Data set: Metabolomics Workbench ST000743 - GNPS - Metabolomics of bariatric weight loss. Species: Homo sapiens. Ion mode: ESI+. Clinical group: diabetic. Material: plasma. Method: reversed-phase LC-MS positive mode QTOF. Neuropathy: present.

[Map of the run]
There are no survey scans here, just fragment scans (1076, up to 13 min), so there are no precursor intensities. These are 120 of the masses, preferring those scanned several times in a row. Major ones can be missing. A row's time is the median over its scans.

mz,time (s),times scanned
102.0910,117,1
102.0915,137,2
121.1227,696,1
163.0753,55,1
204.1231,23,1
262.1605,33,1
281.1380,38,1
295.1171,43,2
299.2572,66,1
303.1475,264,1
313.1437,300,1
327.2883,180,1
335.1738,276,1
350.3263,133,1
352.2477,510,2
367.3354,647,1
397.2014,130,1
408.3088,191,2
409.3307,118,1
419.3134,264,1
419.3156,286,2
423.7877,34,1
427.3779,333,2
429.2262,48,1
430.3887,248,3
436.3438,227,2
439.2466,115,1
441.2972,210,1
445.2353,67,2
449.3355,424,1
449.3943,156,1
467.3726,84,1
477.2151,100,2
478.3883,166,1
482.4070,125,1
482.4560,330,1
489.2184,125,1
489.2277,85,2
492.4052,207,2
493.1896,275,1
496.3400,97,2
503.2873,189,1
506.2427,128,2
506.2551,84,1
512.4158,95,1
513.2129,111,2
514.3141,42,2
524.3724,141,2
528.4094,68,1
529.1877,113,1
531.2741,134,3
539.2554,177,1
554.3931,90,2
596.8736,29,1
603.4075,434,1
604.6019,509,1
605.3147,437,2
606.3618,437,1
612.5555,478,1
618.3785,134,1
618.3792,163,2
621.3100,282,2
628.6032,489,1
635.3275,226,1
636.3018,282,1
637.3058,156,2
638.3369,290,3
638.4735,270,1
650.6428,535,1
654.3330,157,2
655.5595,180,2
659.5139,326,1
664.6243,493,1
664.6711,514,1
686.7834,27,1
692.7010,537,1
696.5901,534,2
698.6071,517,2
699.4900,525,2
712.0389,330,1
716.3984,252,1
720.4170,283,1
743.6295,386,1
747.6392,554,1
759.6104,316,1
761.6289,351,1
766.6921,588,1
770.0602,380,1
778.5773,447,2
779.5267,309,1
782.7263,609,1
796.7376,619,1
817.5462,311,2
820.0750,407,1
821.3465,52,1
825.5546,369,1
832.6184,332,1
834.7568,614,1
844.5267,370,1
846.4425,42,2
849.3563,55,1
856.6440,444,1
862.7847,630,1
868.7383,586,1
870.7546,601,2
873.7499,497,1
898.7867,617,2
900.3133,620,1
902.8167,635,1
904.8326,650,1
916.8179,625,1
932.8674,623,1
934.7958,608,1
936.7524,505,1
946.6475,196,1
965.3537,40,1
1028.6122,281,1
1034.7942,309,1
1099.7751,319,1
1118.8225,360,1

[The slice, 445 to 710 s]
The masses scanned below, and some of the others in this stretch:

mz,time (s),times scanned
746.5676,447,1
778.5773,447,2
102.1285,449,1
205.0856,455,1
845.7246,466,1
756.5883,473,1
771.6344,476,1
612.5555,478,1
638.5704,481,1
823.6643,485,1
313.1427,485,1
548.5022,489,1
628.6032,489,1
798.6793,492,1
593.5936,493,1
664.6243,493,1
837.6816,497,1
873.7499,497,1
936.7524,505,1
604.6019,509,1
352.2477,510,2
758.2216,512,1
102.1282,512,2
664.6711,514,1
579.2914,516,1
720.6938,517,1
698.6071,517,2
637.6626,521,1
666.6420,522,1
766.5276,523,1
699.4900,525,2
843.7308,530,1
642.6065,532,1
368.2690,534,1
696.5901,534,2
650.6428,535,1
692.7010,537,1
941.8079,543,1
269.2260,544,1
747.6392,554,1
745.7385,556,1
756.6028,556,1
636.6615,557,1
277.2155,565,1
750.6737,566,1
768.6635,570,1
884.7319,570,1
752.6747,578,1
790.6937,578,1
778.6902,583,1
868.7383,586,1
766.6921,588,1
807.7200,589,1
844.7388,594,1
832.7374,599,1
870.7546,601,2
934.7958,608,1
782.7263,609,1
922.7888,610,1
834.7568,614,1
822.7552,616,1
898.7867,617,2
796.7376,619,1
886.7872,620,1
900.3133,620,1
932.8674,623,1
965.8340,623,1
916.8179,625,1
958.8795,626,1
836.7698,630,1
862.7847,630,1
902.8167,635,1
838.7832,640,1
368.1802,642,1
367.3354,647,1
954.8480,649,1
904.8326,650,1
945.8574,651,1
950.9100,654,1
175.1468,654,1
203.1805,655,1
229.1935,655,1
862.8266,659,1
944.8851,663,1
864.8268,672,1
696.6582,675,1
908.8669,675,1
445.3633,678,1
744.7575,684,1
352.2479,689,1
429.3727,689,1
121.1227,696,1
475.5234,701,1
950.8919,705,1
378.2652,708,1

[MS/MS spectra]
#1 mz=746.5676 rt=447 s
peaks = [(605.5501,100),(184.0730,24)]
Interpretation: Ion formula C41H81NO8P+; adduct and structure open. Likely class: Glycerophospholipids.
Peaks:
m/z 184.0730 C5H15NO4P+
m/z 605.5501 C39H73O4+ (loss of C2H8NO4P)

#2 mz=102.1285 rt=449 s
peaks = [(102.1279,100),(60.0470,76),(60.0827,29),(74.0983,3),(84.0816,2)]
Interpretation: Ion formula probably C6H16N+.

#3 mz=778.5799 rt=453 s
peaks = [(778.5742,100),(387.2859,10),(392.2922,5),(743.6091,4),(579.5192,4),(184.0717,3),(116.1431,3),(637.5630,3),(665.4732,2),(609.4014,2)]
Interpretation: Precursor loses C2H8NO4P to 637.5630. Fragments with one fitting formula: 116.1431 C7H18N+.

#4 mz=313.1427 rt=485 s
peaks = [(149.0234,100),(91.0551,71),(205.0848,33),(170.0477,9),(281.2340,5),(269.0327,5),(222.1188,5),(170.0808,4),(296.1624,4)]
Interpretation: Likely Benzyl butyl phthalate, CCCCOC(=O)c1ccccc1C(=O)OCc1ccccc1 or a close isomer (C19H20O4, [M+H]+). Likely class: Benzene and substituted derivatives.
Ranked candidates for C19H20O4 [M+H]+:
Benzyl butyl phthalate, CCCCOC(=O)c1ccccc1C(=O)OCc1ccccc1 0.44
none of these 0.56
Peaks:
m/z 91.0551 C7H7+
m/z 149.0234 C8H5O3+ (loss of C11H16O)
m/z 205.0848 C12H13O3+ (loss of C7H8O)

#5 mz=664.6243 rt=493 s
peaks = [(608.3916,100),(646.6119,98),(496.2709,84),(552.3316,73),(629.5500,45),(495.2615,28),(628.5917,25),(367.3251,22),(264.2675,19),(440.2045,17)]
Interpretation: Ion formula probably C42H82NO4+.

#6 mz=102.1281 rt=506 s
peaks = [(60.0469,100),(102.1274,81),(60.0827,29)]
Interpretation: Ion formula probably C6H16N+.

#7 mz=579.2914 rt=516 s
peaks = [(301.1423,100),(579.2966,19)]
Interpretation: Ion formula probably C32H44NaO8+. This scan alone may not settle the call.

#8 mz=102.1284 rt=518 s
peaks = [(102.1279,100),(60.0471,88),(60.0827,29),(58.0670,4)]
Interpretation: Ion formula probably C6H16N+.

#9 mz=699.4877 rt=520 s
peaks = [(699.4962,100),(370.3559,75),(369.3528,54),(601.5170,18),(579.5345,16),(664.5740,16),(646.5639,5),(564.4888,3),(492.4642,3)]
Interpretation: Probably PA 34:0, C37H73O8P, as [M+Na]+.
Peaks:
m/z 369.3528 C27H45+
m/z 579.5345 C35H72NaO4+ (loss of C2HO4P)
m/z 601.5170 C37H70NaO4+ (loss of H3PO4)
m/z 699.4962 C37H73NaO8P+ (precursor)

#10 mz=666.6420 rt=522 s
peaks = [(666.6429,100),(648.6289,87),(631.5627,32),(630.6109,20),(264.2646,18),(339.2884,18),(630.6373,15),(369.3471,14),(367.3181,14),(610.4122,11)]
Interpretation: Probably Cer 42:1;O3, C42H83NO4, as [M+H]+.

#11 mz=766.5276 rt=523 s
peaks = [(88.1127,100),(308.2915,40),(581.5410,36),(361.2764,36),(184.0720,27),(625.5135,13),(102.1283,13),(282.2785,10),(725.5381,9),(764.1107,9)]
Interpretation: Fragments with one fitting formula: 102.1283 C6H16N+, 88.1127 C5H14N+.

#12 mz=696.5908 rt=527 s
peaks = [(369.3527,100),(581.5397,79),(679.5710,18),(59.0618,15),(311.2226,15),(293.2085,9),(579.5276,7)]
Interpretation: Ion formula C45H78NO4+; adduct and structure open. Likely class: Steroids and steroid derivatives. This scan alone may not settle the call.
Peaks:
m/z 311.2226 C18H31O4+
m/z 369.3527 C27H45+

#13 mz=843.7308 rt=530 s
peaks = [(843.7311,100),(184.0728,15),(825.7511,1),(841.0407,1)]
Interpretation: Ion formula C49H100N2O6P+; adduct and structure open. Likely class: Sphingolipids.
Peaks:
m/z 184.0728 C5H15NO4P+
m/z 843.7311 C49H100N2O6P+ (precursor)

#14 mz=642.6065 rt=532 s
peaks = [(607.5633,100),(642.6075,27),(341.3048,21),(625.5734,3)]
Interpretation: Ion formula probably C39H80NO5+.
Peaks:
m/z 341.3048 C21H41O3+
m/z 607.5633 C39H75O4+ (loss of H2O + NH3)
m/z 642.6075 C39H80NO5+ (precursor)

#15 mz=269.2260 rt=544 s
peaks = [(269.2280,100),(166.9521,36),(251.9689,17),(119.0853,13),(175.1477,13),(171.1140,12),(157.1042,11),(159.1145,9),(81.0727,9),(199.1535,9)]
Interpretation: Ion formula probably C20H29+.

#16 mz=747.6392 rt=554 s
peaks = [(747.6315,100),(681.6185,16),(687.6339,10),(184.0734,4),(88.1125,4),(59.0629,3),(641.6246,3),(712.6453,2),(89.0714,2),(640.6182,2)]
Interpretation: Fragments with one fitting formula: 89.0714 C3H9N2O+, 88.1125 C5H14N+.

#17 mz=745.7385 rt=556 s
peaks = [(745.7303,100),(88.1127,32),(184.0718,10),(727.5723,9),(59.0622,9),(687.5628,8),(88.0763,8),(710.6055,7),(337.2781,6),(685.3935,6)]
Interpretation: Fragments with one fitting formula: 88.1127 C5H14N+, 88.0763 C4H10NO+.

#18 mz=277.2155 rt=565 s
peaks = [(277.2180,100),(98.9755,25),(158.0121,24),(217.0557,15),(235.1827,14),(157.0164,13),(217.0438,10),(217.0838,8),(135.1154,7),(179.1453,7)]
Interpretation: No annotation.

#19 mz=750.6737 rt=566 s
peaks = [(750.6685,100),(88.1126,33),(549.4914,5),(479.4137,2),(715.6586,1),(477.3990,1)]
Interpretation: Fragments with one fitting formula: 88.1126 C5H14N+. Candidate ion formulas, none certain: C50H88NO3+ 0.51.

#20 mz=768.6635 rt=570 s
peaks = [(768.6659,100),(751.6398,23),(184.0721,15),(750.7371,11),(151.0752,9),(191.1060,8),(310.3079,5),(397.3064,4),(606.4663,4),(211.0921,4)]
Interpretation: Precursor loses NH3 to 751.6398.

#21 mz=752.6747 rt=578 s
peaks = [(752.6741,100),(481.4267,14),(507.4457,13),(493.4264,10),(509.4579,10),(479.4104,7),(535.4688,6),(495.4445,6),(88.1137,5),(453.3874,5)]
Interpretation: Ion formula C46H90NO6+; adduct and structure open. Likely class: Glycerolipids. This scan alone may not settle the call.
Peaks:
m/z 479.4104 C30H55O4+
m/z 481.4267 C30H57O4+
m/z 493.4264 C31H57O4+
m/z 509.4579 C32H61O4+
m/z 535.4688 C34H63O4+
m/z 752.6741 C46H90NO6+ (precursor)

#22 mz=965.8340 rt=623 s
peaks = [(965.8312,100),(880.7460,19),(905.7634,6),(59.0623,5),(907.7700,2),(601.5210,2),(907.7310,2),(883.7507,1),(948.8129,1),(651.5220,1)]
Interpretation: Ion formula probably C61H109N2O6+. Another ion of the same compound would help confirm this.
Peaks:
m/z 907.7700 C59H103O6+ (loss of C2H6N2)
m/z 965.8312 C61H109N2O6+ (precursor)

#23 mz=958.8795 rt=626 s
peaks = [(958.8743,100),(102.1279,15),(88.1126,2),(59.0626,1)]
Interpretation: Ion formula probably C61H116NO6+.

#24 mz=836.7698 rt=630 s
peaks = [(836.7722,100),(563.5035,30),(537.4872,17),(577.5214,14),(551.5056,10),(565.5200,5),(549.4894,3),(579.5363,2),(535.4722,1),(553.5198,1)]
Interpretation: triacylglycerol; TG 49:1; C52H98O6; [M+NH4]+.
Peaks:
m/z 535.4722 C34H63O4+
m/z 537.4872 C34H65O4+
m/z 549.4894 C35H65O4+
m/z 551.5056 C35H67O4+
m/z 553.5198 C35H69O4+
m/z 563.5035 C36H67O4+
m/z 565.5200 C36H69O4+
m/z 577.5214 C37H69O4+
m/z 579.5363 C37H71O4+
m/z 836.7722 C52H102NO6+ (precursor)

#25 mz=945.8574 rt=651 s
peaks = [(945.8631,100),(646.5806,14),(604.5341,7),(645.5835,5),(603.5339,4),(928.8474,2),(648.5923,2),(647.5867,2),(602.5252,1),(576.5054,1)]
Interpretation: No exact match. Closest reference: TG 55:3 ([M+NH4]+ 916.8328), shifted by +29.0265 (+CH3N). Likely C59H109NO6, observed as [M+NH4]+. The link is tentative.
Peaks:
m/z 645.5835 C42H77O4+
m/z 646.5806 C41H76NO4+
m/z 648.5923 C41H78NO4+
m/z 945.8631 C59H113N2O6+ (precursor)

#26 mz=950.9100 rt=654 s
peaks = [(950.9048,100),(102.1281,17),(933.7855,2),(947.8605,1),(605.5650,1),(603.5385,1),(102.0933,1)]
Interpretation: Ion formula probably C60H120NO6+.

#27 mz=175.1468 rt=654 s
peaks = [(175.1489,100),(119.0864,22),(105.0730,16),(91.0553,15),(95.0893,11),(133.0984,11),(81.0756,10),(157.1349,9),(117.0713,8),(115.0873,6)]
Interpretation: Ion formula probably C13H19+. May be an in-source fragment.

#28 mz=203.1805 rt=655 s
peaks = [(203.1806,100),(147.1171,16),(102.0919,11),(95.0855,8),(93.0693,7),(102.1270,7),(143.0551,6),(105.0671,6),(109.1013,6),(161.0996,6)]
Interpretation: Ion formula probably C15H23+. The call may need more than this one scan.

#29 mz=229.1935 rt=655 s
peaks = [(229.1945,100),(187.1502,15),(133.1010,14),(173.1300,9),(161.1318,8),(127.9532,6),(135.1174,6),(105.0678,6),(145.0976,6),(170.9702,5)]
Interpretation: Ion formula probably C17H25+. The call may need more than this one scan.

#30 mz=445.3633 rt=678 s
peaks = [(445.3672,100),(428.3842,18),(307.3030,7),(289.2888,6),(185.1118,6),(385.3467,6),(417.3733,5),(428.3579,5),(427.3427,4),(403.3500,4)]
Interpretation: Not annotated.

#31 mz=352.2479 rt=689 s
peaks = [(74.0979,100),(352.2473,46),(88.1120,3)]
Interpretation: Ion formula probably C20H34NO4+. This scan alone may not settle the call.

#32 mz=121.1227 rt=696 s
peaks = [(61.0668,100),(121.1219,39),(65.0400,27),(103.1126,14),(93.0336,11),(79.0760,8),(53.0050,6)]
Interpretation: Ion formula probably C6H17O2+.

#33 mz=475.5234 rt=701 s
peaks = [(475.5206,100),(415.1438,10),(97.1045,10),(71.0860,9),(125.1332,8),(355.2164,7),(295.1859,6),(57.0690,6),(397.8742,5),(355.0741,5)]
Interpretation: Fragments with one fitting formula: 125.1332 C9H17+, 71.0860 C5H11+, 57.0690 C4H9+.

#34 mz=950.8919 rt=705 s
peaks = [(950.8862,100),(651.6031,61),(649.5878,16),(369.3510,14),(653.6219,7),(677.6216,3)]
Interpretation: Ion formula probably C63H116NO4+.
Ranked candidates for C63H112O4 [M+NH4]+:
CCCCCCCCC=CCCCCCCCC(=O)OC(CCCCCC)CCCCCCCCCCC(=O)OC1CCC2(C)C(=CCC3C2CCC2(C)C(C(C)CCCC(C)C)CCC32)C1 (in silico) 0.11
none of these 0.89
Peaks:
m/z 369.3510 C27H45+
m/z 649.5878 C45H77O2+
m/z 651.6031 C45H79O2+
m/z 653.6219 C45H81O2+
m/z 677.6216 C47H81O2+
m/z 950.8862 C63H116NO4+ (precursor)

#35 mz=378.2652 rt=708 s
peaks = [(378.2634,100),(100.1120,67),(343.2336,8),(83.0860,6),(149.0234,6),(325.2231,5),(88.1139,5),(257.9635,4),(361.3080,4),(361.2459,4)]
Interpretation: Fragments with one fitting formula: 100.1120 C6H14N+, 83.0860 C6H11+. Candidate ion formulas, none certain: C22H36NO4+ 0.44.

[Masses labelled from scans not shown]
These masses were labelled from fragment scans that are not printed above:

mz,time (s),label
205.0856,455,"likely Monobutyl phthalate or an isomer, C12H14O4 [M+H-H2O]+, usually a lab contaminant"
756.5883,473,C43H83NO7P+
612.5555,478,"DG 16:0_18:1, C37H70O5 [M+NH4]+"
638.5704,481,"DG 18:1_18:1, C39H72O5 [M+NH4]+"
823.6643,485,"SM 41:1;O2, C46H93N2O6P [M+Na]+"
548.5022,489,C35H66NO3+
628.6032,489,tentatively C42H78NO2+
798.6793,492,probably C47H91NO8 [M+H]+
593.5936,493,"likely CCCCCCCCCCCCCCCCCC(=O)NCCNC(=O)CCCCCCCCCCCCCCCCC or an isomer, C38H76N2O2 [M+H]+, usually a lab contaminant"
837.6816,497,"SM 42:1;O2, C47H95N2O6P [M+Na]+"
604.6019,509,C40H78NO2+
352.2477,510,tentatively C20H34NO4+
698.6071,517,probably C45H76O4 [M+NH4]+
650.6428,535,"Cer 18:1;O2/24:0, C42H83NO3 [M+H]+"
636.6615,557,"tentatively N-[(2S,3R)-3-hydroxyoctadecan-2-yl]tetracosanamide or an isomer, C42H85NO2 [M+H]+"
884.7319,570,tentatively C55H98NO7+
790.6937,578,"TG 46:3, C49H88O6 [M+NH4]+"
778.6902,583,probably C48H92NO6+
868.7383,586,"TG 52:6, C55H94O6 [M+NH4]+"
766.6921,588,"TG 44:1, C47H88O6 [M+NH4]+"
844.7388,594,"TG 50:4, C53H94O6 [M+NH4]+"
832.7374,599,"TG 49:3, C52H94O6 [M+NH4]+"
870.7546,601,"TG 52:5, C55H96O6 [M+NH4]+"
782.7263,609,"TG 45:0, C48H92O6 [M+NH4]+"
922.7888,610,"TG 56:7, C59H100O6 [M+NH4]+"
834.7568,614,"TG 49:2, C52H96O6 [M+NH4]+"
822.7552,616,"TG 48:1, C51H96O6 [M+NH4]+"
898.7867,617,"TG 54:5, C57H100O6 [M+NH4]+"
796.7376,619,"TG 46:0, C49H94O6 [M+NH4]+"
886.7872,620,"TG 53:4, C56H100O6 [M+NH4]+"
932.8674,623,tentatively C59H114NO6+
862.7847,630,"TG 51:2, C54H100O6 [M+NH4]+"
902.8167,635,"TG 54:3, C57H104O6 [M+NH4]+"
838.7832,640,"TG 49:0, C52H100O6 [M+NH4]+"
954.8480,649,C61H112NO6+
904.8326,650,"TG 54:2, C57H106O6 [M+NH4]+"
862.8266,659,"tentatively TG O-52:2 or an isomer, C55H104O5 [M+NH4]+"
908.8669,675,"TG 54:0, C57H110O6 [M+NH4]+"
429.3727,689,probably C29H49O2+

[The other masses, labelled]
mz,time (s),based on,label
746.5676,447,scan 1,C41H81NO8P+
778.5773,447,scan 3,unlabelled
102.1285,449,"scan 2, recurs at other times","tentatively C6H16N+ (perhaps background, or a peak's tail)"
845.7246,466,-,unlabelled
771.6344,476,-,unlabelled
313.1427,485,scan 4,"likely Benzyl butyl phthalate or an isomer, C19H20O4 [M+H]+, usually a lab contaminant"
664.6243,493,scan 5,tentatively C42H82NO4+
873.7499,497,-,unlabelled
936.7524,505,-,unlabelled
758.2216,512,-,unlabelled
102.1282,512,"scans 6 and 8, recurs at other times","tentatively C6H16N+ (perhaps background, or a peak's tail)"
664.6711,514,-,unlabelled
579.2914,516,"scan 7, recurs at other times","tentatively C32H44NaO8+ (perhaps background, or a peak's tail)"
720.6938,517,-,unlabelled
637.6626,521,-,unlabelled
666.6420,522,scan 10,"likely Cer 42:1;O3, C42H83NO4 [M+H]+"
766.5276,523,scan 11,unlabelled
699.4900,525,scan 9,"likely PA 34:0, C37H73O8P [M+Na]+"
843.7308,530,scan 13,C49H100N2O6P+
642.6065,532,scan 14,tentatively C39H80NO5+
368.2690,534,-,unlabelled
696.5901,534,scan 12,probably C45H78NO4+
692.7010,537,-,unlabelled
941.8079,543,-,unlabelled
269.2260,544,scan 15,tentatively C20H29+
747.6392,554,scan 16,unlabelled
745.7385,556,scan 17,unlabelled
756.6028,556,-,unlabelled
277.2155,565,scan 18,unlabelled
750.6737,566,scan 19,unlabelled
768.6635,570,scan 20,unlabelled
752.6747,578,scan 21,probably C46H90NO6+
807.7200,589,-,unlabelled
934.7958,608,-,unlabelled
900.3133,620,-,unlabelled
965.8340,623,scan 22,tentatively C61H109N2O6+
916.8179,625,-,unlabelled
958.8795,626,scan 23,tentatively C61H116NO6+
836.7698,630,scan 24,"TG 49:1, C52H98O6 [M+NH4]+"
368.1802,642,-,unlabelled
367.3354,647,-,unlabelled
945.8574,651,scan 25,probably C59H109NO6 [M+NH4]+
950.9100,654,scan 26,tentatively C60H120NO6+
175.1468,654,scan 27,tentatively C13H19+
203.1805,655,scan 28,tentatively C15H23+
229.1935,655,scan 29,tentatively C17H25+
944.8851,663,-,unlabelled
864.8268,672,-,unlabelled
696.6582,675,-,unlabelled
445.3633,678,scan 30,unlabelled
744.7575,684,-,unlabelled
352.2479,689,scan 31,tentatively C20H34NO4+
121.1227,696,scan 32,tentatively C6H17O2+
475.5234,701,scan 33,unlabelled
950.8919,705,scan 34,tentatively C63H116NO4+
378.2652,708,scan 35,unlabelled